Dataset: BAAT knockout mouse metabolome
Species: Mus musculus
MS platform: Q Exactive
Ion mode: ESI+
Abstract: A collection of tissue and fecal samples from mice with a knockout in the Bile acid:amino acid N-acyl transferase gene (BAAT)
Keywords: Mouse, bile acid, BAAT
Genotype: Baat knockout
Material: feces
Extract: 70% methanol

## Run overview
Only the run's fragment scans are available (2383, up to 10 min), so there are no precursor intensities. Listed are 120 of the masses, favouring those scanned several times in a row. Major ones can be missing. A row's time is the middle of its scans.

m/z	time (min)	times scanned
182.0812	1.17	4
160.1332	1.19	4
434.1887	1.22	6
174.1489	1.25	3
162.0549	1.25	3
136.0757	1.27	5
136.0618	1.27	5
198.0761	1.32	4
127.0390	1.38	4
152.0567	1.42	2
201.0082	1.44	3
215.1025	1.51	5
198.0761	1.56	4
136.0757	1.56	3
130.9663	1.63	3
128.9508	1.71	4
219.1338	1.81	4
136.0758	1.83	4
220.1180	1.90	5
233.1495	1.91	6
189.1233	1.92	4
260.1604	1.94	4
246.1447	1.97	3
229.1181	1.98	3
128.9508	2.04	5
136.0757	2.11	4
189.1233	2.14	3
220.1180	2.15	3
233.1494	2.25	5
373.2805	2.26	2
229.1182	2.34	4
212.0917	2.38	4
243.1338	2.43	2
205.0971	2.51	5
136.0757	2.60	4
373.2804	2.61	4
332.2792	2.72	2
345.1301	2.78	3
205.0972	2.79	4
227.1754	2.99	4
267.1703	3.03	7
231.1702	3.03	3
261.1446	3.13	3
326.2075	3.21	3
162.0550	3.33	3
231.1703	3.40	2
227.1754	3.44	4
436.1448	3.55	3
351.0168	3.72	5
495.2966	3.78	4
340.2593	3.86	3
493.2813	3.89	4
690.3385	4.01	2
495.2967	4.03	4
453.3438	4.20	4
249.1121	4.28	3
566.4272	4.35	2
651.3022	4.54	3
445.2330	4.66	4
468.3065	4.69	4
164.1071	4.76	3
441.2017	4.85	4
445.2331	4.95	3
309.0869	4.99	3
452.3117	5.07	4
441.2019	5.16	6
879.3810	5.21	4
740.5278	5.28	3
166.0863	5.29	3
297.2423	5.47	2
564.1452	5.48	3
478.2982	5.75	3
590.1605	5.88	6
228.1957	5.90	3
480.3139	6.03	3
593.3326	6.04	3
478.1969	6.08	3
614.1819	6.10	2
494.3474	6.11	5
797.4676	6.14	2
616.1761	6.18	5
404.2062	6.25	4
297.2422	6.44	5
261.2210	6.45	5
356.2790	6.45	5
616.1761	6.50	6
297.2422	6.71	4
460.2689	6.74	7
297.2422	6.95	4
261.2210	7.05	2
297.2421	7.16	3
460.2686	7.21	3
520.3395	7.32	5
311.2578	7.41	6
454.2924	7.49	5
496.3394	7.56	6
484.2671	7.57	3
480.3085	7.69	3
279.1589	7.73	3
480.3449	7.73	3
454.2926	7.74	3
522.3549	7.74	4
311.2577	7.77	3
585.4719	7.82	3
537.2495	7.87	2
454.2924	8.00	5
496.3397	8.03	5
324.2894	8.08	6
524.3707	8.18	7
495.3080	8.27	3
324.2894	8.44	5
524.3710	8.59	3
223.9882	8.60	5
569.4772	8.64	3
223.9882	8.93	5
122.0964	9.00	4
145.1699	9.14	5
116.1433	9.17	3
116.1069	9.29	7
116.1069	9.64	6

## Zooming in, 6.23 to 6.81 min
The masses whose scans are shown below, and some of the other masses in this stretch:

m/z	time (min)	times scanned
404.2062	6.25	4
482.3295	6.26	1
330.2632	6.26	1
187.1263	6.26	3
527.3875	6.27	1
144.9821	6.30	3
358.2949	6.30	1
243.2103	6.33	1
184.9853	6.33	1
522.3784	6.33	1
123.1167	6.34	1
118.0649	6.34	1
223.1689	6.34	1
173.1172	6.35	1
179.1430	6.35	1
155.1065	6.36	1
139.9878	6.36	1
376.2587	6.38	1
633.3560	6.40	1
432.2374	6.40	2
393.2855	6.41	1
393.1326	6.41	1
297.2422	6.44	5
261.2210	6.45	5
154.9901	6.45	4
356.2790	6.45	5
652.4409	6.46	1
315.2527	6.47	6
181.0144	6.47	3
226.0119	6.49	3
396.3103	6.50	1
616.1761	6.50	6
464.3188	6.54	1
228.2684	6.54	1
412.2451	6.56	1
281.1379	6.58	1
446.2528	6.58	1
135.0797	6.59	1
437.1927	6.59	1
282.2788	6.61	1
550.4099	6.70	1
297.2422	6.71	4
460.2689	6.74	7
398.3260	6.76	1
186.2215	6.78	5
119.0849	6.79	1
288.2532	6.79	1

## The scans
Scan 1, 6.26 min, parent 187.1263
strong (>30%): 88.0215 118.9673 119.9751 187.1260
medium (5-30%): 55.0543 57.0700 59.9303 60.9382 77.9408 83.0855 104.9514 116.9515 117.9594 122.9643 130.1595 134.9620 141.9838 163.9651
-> Tentative composition C9H19N2S+. The call may need more than this one scan.

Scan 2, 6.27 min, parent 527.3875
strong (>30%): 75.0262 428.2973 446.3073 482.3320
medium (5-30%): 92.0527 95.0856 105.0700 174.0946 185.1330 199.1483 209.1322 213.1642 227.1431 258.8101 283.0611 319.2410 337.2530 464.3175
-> Likely formula C29H51NO4S ([M+NH4]+, ion C29H55N2O4S+). Likely class: Steroids and steroid derivatives.
Peak formulas, by exact mass: 75.0262: C3H7S+; 92.0527: C3H10NS+; 95.0856: C7H11+; 105.0700: C8H9+; 174.0946: C8H16NOS+; 185.1330: C14H17+; 199.1483: C15H19+; 213.1642: C16H21+; 227.1431: C16H19O+; 319.2410: C16H35N2O2S+; 428.2973: C27H42NOS+; 446.3073: C27H44NO2S+; 464.3175: C27H46NO3S+

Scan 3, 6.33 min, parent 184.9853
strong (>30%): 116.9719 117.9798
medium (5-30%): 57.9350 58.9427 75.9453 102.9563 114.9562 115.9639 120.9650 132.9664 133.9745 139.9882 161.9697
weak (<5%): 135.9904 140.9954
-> Likely inorganic or metal-containing ion.

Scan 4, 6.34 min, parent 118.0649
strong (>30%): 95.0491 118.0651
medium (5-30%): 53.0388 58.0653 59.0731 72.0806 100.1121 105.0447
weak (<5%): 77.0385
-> Ion formula C8H8N+; adduct and structure open.

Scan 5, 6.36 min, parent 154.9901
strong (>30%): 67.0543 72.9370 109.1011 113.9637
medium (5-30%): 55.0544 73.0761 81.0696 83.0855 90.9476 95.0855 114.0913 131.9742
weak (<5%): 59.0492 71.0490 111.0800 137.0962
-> Probably not a sample metabolite as such: iron adduct ion, FeC4H7N2O+.

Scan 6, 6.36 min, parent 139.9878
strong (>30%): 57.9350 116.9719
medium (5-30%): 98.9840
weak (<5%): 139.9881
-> Likely inorganic or metal-containing ion.

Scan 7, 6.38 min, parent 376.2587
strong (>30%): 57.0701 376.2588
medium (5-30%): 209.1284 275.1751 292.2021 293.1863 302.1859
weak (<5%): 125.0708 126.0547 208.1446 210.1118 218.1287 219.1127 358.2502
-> Likely CC(C)(C)C(=O)Nc1cc(NC(=O)C(C)(C)C)cc(NC(=O)C(C)(C)C)c1 (C21H33N3O3, [M+H]+). Likely class: Benzene and substituted derivatives.
Chance of each structure for C21H33N3O3 [M+H]+: CC(C)(C)C(=O)Nc1cc(NC(=O)C(C)(C)C)cc(NC(=O)C(C)(C)C)c1: 0.75; none of these: 0.25
Peak formulas, by exact mass: 57.0701: C4H9+ from *C(C)(C)C; 125.0708: C6H9N2O+; 126.0547: C6H8NO2+; 208.1446: C11H18N3O+ (loss of C10H16O2); 209.1284: C11H17N2O2+ (loss of C10H17NO); 218.1287: C12H16N3O+ (loss of C9H18O2); 219.1127: C12H15N2O2+ (loss of C9H19NO); 275.1751: C16H23N2O2+ from *c1cc(NC(=O)C(C)(C)C)cc(NC(=O)C(C)(C)C)c1; 292.2021: C16H26N3O2+ from *Nc1cc(NC(=O)C(C)(C)C)cc(NC(=O)C(C)(C)C)c1; 293.1863: C16H25N2O3+ (loss of C5H9N); 302.1859: C17H24N3O2+ (loss of C4H10O); 376.2588: C21H34N3O3+ precursor

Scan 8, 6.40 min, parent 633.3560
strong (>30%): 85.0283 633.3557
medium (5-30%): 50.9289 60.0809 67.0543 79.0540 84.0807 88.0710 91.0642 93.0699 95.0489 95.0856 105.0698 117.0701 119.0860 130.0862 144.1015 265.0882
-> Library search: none. Candidate ion formulas, none certain: C34H53N2O7S+ 0.32. Low-mass fragments fit 144.1015 C7H14NO2+, 130.0862 C6H12NO2+, 119.0860 C9H11+, 117.0701 C9H9+, 105.0698 C8H9+, 95.0856 C7H11+, 95.0489 C6H7O+, 93.0699 C7H9+, 85.0283 C4H5O2+, 84.0807 C5H10N+, 79.0540 C6H7+, 67.0543 C5H7+, 60.0809 C3H10N+. Often a marker: 85.0283 (the acylcarnitine marker); isomers are possible.

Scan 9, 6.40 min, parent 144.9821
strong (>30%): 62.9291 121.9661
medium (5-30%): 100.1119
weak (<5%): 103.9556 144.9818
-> Likely inorganic or metal-containing ion. This scan alone may not settle the call.

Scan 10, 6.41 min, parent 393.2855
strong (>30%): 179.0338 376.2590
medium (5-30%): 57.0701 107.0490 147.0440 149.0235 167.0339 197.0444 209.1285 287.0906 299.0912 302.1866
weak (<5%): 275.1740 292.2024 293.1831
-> Appears at about the same time as scan 7, and together they fit one molecule, C21H33N3O3, as [M+H]+ there and [M+NH4]+ here. Likely CC(C)(C)C(=O)Nc1cc(NC(=O)C(C)(C)C)cc(NC(=O)C(C)(C)C)c1 (C21H33N3O3, [M+NH4]+).
Chance of each structure for C21H33N3O3 [M+NH4]+: CC(C)(C)C(=O)Nc1cc(NC(=O)C(C)(C)C)cc(NC(=O)C(C)(C)C)c1: 0.75; none of these: 0.25
Peak formulas, by exact mass: 57.0701: C4H9+ from *C(C)(C)C; 107.0490: C7H7O+; 147.0440: C9H7O2+; 149.0235: C8H5O3+; 209.1285: C11H17N2O2+ (loss of C10H20N2O); 292.2024: C16H26N3O2+ from *Nc1cc(NC(=O)C(C)(C)C)cc(NC(=O)C(C)(C)C)c1; 302.1866: C19H26O3+•; 376.2590: C21H34N3O3+ (loss of NH3)

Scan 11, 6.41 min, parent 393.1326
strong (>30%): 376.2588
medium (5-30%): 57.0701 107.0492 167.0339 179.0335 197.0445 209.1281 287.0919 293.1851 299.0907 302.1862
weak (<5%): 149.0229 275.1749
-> Ion formula C23H21O6+; adduct and structure open. Likely class: Diarylheptanoids.
Peak formulas, by exact mass: 57.0701: C4H9+; 107.0492: C7H7O+; 149.0229: C8H5O3+; 167.0339: C8H7O4+; 179.0335: C9H7O4+; 197.0445: C9H9O5+ (loss of C14H12O); 287.0919: C16H15O5+ (loss of C7H6O); 299.0907: C17H15O5+ (loss of C6H6O)

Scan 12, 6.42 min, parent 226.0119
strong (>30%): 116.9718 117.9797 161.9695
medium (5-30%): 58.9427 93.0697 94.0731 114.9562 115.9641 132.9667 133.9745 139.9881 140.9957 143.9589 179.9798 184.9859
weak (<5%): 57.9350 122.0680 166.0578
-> Likely inorganic or metal-containing ion.

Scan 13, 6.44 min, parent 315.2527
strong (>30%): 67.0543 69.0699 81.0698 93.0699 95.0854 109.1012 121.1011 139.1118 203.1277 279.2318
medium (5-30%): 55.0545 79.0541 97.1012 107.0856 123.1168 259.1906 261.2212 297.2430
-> Tentatively the lipid FA 18:1;O2 (C18H34O4, [M+H]+).
Peak formulas, by exact mass: 55.0545: C4H7+; 67.0543: C5H7+; 69.0699: C5H9+; 79.0541: C6H7+; 81.0698: C6H9+; 93.0699: C7H9+; 95.0854: C7H11+; 97.1012: C7H13+; 107.0856: C8H11+; 109.1012: C8H13+; 121.1011: C9H13+; 123.1168: C9H15+ (loss of C9H20O4); 139.1118: C9H15O+ (loss of C9H20O3); 203.1277: C10H19O4+ (loss of C8H16); 259.1906: C14H27O4+ (loss of C4H8); 261.2212: C18H29O+ (loss of 3 H2O); 279.2318: C18H31O2+ (loss of 2 H2O); 297.2430: C18H33O3+ (loss of H2O)

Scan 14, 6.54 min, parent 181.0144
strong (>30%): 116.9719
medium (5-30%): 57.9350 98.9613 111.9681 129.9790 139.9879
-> Likely inorganic or metal-containing ion.

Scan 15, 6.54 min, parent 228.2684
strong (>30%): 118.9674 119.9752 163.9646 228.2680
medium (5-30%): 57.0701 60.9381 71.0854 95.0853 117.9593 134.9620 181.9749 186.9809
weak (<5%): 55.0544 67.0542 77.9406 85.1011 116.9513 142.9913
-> Tentative composition C15H34N+.

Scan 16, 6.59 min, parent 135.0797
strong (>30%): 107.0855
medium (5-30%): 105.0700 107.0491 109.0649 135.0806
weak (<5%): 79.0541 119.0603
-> Likely formula C9H10O ([M+H]+, ion C9H11O+). Likely class: Benzene and substituted derivatives.
Chance of each structure for C9H10O [M+H]+: 3,4-Dimethylbenzaldehyde, Cc1ccc(C=O)cc1C: 0.15; 2,4-Dimethylbenzaldehyde, Cc1ccc(C=O)c(C)c1: 0.07; 3,5-Dimethylbenzaldehyde, Cc1cc(C)cc(C=O)c1: 0.04; none of these: 0.74
Peak formulas, by exact mass: 79.0541: C6H7+ (loss of C3H4O); 105.0700: C8H9+ (loss of CH2O); 107.0491: C7H7O+ (loss of C2H4); 107.0855: C8H11+ (loss of CO); 109.0649: C7H9O+ (loss of C2H2); 135.0806: C9H11O+ precursor

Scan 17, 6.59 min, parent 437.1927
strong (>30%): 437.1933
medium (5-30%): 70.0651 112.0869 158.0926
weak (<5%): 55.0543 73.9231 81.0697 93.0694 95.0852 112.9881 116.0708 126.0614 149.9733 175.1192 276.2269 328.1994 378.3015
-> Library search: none. Candidate ion formulas, none certain: C22H25N6O4+ 0.15. Low-mass fragments fit 158.0926 C6H12N3O2+, 116.0708 C5H10NO2+, 112.0869 C5H10N3+, 95.0852 C7H11+, 93.0694 C7H9+, 81.0697 C6H9+, 70.0651 C4H8N+, 55.0543 C4H7+. Often a marker: 70.0651 (proline immonium); isomers are possible.

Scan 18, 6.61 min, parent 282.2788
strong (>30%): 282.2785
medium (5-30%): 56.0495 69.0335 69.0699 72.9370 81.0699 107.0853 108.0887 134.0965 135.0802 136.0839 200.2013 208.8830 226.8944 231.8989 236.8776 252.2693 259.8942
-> Ion formula C18H36NO+; adduct and structure open. This scan alone may not settle the call.

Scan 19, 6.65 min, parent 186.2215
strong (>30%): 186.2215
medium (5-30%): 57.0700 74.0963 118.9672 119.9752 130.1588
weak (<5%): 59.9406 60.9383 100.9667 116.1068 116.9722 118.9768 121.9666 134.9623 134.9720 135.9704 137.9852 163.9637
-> Ion formula C12H28N+; adduct and structure open.

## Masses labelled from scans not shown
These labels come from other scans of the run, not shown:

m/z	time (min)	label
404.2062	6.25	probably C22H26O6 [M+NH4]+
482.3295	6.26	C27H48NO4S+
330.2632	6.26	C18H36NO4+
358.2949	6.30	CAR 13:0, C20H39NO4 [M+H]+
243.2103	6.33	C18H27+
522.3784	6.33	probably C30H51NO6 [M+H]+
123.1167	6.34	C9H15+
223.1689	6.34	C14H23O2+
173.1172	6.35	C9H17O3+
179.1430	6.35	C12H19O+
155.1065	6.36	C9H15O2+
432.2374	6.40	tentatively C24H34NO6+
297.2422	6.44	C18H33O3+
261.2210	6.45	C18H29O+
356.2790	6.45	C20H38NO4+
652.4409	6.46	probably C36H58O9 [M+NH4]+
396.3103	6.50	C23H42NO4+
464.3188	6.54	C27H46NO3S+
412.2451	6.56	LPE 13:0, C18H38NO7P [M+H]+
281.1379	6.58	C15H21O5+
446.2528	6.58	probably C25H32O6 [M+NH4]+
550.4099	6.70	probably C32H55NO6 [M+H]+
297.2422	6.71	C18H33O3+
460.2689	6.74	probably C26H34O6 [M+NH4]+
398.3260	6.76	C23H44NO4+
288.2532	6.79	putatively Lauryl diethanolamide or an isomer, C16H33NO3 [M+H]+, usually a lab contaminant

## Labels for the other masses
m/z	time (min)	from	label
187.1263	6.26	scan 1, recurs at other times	tentatively C9H19N2S+ (perhaps background, or a peak's tail)
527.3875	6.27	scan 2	probably C29H51NO4S [M+NH4]+
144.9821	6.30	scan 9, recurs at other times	probably an inorganic or metal-containing ion (perhaps background, or a peak's tail)
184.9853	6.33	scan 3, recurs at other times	probably an inorganic or metal-containing ion (perhaps background, or a peak's tail)
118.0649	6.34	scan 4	probably C8H8N+
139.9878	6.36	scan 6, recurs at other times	probably an inorganic or metal-containing ion (perhaps background, or a peak's tail)
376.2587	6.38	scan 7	likely CC(C)(C)C(=O)Nc1cc(NC(=O)C(C)(C)C)cc(NC(=O)C(C)(C)C)c1, C21H33N3O3 [M+H]+, usually a lab contaminant
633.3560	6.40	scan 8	unknown
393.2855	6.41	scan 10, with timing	probably [M+NH4]+ of the molecule that gives 376.2587 (C21H33N3O3), usually a lab contaminant
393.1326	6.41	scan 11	C23H21O6+
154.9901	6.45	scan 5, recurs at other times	probably an iron adduct ion (perhaps background, or a peak's tail)
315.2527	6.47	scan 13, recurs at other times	tentatively FA 18:1;O2, C18H34O4 [M+H]+ (perhaps background, or a peak's tail)
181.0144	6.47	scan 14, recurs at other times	probably an inorganic or metal-containing ion (perhaps background, or a peak's tail)
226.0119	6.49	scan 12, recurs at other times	probably an inorganic or metal-containing ion (perhaps background, or a peak's tail)
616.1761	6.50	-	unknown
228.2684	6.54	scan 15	tentatively C15H34N+
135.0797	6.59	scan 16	probably C9H10O [M+H]+
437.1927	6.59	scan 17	unknown
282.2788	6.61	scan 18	probably C18H36NO+
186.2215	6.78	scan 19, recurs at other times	probably C12H28N+ (perhaps background, or a peak's tail)
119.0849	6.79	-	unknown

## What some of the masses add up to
- At 6.38 min, 2 masses probably come from one molecule, likely CC(C)(C)C(=O)Nc1cc(NC(=O)C(C)(C)C)cc(NC(=O)C(C)(C)C)c1 (C21H33N3O3), usually a lab contaminant: 376.2587 [M+H]+ and 393.2855 [M+NH4]+.